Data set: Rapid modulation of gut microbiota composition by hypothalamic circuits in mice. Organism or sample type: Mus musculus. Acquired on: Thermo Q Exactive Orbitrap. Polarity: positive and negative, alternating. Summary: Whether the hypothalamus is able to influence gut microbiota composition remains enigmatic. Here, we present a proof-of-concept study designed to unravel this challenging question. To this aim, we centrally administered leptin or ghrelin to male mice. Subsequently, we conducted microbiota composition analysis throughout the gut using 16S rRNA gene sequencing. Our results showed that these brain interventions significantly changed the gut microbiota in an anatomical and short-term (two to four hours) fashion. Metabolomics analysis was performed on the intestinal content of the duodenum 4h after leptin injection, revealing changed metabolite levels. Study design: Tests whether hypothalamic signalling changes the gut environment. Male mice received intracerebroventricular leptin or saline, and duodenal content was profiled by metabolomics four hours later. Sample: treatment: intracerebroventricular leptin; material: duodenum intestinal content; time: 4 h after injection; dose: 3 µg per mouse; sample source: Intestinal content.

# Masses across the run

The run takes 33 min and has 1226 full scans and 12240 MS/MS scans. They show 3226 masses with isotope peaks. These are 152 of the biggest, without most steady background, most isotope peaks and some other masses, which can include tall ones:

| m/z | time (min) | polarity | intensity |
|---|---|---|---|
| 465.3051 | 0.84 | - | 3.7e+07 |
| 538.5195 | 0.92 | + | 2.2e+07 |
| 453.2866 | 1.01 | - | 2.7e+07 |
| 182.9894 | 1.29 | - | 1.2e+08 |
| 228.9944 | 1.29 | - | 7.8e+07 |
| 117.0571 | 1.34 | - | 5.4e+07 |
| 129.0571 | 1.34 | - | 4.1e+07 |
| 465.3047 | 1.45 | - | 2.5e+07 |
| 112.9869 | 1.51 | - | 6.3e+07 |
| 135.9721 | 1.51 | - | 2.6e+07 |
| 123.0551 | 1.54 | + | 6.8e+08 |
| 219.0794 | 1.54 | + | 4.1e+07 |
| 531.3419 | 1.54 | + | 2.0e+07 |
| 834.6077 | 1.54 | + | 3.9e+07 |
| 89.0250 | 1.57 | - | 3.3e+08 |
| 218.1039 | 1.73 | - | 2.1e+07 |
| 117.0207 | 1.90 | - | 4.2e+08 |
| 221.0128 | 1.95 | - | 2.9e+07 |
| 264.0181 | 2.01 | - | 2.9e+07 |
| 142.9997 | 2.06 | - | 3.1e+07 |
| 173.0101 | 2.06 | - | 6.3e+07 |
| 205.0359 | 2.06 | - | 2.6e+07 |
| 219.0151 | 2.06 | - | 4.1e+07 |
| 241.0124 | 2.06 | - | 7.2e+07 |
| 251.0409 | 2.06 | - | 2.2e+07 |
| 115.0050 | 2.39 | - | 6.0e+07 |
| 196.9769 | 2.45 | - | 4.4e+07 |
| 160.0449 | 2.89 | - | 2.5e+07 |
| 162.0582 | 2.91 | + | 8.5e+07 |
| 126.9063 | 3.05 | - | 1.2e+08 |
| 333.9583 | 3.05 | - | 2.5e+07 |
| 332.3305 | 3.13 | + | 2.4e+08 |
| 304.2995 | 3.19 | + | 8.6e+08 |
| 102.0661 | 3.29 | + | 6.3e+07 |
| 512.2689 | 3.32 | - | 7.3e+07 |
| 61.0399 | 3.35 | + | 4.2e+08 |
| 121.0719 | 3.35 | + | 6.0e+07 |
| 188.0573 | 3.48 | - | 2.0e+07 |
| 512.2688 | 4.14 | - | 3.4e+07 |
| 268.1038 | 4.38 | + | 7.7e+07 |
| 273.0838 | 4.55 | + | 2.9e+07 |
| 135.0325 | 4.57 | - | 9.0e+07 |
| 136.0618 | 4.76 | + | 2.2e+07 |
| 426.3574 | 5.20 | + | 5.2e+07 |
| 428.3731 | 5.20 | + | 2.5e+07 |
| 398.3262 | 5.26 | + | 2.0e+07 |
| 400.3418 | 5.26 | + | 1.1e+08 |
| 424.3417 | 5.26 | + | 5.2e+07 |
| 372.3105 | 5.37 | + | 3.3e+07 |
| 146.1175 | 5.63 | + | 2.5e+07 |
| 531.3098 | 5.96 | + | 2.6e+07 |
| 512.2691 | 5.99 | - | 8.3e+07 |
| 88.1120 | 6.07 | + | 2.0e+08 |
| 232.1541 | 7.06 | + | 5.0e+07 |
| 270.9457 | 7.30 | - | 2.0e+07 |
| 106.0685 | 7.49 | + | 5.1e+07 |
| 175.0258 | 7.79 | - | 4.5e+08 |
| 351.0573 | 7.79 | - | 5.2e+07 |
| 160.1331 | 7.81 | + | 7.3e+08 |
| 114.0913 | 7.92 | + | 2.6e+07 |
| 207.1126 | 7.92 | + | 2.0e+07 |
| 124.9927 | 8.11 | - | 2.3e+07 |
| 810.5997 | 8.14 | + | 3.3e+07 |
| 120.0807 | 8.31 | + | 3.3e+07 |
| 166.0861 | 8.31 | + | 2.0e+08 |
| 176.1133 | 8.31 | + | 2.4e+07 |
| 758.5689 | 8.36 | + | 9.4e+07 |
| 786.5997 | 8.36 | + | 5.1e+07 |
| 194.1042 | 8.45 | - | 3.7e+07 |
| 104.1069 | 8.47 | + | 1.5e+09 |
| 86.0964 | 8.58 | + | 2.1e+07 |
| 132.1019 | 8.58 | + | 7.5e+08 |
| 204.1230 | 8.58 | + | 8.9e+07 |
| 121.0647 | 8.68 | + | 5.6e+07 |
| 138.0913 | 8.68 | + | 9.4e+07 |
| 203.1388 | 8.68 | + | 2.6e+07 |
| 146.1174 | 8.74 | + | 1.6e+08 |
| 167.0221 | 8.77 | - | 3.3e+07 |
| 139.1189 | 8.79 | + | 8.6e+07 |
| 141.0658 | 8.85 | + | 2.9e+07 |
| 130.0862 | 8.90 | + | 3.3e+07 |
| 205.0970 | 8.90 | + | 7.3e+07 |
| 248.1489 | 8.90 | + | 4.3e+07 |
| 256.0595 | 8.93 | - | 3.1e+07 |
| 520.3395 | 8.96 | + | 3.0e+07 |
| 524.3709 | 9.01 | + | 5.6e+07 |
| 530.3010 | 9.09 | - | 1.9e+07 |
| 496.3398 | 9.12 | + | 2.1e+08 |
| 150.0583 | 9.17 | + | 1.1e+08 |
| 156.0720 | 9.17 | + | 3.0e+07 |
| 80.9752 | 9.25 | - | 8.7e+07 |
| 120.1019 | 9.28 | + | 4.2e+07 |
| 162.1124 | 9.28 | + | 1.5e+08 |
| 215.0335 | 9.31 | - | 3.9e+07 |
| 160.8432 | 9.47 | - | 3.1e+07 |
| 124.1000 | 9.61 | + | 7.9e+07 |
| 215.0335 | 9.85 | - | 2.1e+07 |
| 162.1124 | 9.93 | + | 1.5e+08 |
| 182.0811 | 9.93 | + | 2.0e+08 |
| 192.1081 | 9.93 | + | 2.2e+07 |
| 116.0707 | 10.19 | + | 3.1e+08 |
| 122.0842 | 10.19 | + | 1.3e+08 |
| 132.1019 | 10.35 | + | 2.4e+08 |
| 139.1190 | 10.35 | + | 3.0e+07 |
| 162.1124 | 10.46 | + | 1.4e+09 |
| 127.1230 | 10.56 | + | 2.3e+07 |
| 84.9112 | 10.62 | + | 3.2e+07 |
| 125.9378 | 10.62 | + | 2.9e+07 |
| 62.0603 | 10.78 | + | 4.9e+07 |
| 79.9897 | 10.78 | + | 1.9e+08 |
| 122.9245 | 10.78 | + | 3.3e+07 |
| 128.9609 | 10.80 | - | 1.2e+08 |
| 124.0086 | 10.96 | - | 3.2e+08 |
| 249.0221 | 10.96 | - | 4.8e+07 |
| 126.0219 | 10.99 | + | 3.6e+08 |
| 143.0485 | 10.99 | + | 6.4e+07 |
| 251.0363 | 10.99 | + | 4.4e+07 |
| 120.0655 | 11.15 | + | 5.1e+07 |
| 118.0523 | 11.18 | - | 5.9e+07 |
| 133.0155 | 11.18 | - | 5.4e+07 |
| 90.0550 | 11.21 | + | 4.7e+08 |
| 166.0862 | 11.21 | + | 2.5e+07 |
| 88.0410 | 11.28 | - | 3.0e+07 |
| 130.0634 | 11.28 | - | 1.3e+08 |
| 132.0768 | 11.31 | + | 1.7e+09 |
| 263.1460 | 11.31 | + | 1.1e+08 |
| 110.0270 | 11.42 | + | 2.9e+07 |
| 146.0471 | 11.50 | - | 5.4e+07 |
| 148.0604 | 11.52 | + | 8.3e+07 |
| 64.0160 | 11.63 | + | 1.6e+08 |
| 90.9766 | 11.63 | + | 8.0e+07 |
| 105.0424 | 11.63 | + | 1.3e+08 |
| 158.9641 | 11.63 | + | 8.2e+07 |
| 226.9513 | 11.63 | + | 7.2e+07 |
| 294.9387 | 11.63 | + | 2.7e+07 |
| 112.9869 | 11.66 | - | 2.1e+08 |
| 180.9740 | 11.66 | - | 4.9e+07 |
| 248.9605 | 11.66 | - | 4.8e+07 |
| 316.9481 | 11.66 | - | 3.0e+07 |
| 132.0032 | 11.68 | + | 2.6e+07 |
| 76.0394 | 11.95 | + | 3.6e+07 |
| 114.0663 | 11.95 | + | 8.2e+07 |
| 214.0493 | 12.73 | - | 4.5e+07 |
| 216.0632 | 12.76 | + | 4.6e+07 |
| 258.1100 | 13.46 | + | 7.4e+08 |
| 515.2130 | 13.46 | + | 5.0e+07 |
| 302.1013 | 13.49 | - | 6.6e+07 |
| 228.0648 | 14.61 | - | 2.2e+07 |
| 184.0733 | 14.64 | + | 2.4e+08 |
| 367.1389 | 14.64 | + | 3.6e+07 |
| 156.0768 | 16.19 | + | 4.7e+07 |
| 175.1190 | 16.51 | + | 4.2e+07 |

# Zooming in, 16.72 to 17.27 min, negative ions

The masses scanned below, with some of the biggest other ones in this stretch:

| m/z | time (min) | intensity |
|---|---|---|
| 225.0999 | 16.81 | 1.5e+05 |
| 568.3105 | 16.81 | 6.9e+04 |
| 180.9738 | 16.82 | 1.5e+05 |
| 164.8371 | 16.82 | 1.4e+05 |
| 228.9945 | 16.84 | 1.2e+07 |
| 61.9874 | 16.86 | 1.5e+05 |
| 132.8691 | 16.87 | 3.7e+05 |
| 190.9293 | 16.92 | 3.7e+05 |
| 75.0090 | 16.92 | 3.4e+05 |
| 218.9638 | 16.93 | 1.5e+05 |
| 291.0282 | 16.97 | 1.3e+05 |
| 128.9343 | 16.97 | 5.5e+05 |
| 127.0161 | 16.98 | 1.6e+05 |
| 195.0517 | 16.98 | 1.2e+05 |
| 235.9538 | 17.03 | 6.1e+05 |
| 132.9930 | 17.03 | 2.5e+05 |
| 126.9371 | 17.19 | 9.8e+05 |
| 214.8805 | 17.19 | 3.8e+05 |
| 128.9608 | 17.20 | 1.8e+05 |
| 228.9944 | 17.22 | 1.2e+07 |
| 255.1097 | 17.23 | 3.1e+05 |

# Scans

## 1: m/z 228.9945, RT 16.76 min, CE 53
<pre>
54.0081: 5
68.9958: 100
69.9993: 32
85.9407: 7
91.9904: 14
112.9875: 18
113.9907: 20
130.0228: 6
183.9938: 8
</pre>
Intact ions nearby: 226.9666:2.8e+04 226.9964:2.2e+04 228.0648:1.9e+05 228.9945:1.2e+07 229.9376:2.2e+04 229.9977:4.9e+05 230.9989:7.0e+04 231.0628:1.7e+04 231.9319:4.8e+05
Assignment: The ion is C4H3F6O4-. (p = 0.97). Likely class: Organooxygen compounds. This scan alone may not settle the call.
Peaks:
68.9958: CF3- (loss of C3H3F3O4)

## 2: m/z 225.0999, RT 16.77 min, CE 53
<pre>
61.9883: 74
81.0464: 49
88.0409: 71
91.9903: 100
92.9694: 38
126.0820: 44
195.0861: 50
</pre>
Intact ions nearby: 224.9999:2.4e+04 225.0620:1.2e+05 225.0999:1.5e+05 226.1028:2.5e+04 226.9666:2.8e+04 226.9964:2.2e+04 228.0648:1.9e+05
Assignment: Best ion formula, uncertain: C9H13N4O3-. This scan alone may not settle the call. (p = 0.71).
Peaks:
81.0464: C4H5N2- (loss of C5H8N2O3)
88.0409: C3H6NO2- (loss of C6H7N3O)

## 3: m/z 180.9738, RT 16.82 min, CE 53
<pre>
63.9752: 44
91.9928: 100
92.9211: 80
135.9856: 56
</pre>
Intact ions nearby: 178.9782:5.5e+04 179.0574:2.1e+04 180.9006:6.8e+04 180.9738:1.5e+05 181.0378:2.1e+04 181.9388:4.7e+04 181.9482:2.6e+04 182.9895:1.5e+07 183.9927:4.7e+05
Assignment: Likely inorganic or metal-containing ion. (p = 0.65)

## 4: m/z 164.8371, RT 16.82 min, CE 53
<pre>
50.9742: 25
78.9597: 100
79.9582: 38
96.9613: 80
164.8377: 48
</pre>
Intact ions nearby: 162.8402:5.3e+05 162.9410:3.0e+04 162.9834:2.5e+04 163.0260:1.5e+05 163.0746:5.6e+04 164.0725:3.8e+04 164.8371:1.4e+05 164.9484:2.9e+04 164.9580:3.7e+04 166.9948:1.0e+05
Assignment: Likely inorganic or metal-containing ion. This scan alone may not settle the call. (p = 0.78)

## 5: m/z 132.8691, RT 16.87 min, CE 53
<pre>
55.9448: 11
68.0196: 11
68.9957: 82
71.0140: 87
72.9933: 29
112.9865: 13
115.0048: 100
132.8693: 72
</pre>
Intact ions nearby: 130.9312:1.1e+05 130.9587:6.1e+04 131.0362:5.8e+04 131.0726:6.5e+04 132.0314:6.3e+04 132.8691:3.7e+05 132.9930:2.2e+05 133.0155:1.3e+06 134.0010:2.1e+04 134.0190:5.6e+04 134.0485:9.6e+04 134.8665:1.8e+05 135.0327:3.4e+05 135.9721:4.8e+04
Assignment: No confident formula. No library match. The spectrum may be mixed.

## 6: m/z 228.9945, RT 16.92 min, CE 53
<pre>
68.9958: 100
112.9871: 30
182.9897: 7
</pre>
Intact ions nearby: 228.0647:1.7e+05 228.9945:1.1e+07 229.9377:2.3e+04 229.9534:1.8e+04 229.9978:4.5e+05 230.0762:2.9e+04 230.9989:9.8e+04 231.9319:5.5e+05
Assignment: Best ion formula, uncertain: C4H3F6O4-. (p = 0.84).
Peaks:
68.9958: CF3- (loss of C3H3F3O4)
182.9897: C3HF6O2- (loss of CH2O2)

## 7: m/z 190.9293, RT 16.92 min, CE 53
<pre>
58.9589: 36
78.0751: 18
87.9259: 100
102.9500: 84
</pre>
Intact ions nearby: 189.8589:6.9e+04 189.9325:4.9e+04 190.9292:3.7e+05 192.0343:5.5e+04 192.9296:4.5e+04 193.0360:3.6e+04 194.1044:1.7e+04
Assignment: Likely inorganic or metal-containing ion. (p = 0.65)

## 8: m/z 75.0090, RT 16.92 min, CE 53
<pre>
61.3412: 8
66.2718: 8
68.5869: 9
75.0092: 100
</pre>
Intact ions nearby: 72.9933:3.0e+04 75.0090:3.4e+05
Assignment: Best ion formula, uncertain: C2H3O3-. May be an in-source fragment.

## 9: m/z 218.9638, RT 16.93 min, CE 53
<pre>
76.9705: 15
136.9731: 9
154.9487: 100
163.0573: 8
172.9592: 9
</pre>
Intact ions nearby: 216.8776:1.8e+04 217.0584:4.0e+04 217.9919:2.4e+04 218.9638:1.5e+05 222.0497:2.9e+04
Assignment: Best ion formula, uncertain: C3H7O7S2-. (p = 0.79).
Peaks:
76.9705: CHO2S- (loss of C2H6O5S)
154.9487: C2H3O4S2- (loss of CH2O2 + H2O)
172.9592: C2H5O5S2- (loss of CH2O2)

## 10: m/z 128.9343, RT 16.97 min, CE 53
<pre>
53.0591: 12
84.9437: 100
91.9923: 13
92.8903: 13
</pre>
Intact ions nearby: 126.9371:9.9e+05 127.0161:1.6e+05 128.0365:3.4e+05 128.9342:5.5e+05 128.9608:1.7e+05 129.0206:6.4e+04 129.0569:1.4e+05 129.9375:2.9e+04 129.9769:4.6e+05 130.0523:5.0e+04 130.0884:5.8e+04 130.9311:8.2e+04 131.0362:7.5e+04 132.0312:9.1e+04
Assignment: Likely inorganic or metal-containing ion. (p = 0.65)

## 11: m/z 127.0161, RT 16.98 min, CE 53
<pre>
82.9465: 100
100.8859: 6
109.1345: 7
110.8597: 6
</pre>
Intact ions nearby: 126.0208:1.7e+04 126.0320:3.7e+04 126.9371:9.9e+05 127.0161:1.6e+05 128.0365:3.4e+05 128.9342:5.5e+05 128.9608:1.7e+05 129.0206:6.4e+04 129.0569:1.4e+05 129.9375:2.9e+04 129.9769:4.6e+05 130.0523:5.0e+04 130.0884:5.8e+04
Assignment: Likely inorganic or metal-containing ion. (p = 0.65) The spectrum may be mixed.

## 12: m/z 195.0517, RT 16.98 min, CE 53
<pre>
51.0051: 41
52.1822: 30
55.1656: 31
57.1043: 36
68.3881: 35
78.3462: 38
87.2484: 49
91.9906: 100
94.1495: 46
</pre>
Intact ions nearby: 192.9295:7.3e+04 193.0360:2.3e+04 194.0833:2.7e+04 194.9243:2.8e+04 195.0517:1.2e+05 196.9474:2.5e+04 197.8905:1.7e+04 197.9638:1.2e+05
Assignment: Best ion formula, uncertain: C6H11O7-. This scan alone may not settle the call. Some main peaks are unassigned, so the spectrum may be mixed.

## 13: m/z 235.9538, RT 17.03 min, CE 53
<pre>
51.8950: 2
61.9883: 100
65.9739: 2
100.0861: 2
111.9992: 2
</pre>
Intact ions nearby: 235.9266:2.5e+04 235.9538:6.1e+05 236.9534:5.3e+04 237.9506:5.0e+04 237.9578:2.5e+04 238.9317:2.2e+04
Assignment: Ranked ion formulas (unconfirmed): C5H3ClN3O4S-, score 0.12. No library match.

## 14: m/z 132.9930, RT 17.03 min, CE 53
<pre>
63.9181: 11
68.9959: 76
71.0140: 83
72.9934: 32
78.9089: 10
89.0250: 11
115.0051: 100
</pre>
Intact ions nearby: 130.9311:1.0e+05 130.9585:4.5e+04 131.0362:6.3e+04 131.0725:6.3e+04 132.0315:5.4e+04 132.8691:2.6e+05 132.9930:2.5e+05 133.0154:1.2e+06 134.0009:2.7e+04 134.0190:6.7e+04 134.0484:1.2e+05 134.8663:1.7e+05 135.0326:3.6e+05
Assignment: Small ions: 71.0140 C3H3O2-. No confident formula. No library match. The spectrum may be mixed.

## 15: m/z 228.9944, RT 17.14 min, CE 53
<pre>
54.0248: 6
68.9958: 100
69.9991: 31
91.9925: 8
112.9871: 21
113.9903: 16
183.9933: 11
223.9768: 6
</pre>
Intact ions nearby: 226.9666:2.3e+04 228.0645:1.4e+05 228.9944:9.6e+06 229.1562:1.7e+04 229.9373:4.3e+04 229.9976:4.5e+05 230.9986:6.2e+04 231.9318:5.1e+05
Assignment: The ion is C4H3F6O4-. This scan alone may not settle the call. (p = 0.97).
Peaks:
68.9958: CF3- (loss of C3H3F3O4)

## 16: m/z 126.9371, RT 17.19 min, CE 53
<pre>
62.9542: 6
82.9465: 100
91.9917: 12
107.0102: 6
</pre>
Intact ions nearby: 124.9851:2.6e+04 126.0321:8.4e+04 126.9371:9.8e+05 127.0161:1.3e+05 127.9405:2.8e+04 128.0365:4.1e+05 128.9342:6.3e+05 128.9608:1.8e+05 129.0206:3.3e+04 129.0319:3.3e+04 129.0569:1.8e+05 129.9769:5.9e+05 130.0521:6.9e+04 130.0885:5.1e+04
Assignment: Likely inorganic or metal-containing ion. (p = 0.65)

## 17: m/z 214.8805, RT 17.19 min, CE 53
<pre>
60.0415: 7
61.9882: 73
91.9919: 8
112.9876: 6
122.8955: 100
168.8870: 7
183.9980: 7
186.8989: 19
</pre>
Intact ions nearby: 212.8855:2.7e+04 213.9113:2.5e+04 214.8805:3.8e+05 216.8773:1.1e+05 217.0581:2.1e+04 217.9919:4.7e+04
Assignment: Likely inorganic or metal-containing ion. (p = 0.80)

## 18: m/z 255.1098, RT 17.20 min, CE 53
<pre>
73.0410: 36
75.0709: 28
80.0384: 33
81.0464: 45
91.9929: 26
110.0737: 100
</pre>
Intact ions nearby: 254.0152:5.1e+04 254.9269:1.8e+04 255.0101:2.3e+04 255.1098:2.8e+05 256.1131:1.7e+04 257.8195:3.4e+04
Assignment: Likely Thr-His, CC(O)C(N)C(=O)NC(Cc1cnc[nH]1)C(=O)O or a close isomer (C10H16N4O4, [M-H]-). (p = 0.75).
Peaks:
73.0410: C2H5N2O- (loss of C8H10N2O3)
80.0384: C4H4N2-•
81.0464: C4H5N2- (loss of C6H10N2O4)

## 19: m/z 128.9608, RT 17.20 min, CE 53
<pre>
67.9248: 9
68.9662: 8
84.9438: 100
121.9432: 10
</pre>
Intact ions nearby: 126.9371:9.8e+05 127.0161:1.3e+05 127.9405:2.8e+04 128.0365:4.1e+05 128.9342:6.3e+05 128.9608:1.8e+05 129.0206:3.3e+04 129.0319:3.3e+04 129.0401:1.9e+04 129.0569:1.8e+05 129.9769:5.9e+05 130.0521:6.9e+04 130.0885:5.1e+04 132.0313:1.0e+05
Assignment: Likely inorganic or metal-containing ion. This scan alone may not settle the call. (p = 0.78) The spectrum may be mixed.

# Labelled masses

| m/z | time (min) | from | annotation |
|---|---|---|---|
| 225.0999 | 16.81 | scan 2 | tentatively C9H13N4O3- |
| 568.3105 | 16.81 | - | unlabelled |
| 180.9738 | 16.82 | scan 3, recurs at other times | probably an inorganic or metal-containing ion (perhaps background, or a peak's tail) |
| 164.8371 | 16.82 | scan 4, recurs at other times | probably an inorganic or metal-containing ion (perhaps background, or a peak's tail) |
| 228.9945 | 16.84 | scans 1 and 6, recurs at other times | probably C4H3F6O4- (perhaps background, or a peak's tail) |
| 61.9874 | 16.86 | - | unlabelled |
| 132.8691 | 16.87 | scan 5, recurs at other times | unlabelled (perhaps background, or a peak's tail) |
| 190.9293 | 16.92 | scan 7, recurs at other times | probably an inorganic or metal-containing ion (perhaps background, or a peak's tail) |
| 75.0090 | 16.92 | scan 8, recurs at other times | tentatively C2H3O3- (perhaps background, or a peak's tail) |
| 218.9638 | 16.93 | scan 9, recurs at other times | tentatively C3H7O7S2- (perhaps background, or a peak's tail) |
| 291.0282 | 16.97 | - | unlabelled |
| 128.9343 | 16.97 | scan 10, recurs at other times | probably an inorganic or metal-containing ion (perhaps background, or a peak's tail) |
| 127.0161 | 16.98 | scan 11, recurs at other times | probably an inorganic or metal-containing ion (perhaps background, or a peak's tail) |
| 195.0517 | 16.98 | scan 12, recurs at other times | tentatively C6H11O7- (the spectrum may be mixed) (perhaps background, or a peak's tail) |
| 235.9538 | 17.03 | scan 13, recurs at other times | unlabelled (perhaps background, or a peak's tail) |
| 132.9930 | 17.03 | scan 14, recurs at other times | unlabelled (perhaps background, or a peak's tail) |
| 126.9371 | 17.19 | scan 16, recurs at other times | probably an inorganic or metal-containing ion (perhaps background, or a peak's tail) |
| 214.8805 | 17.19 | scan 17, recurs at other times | probably an inorganic or metal-containing ion (perhaps background, or a peak's tail) |
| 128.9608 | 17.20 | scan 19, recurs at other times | probably an inorganic or metal-containing ion (perhaps background, or a peak's tail) |
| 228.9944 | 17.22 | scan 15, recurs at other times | probably C4H3F6O4- (perhaps background, or a peak's tail) |
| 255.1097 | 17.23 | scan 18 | likely Thr-His or an isomer, C10H16N4O4 [M-H]- |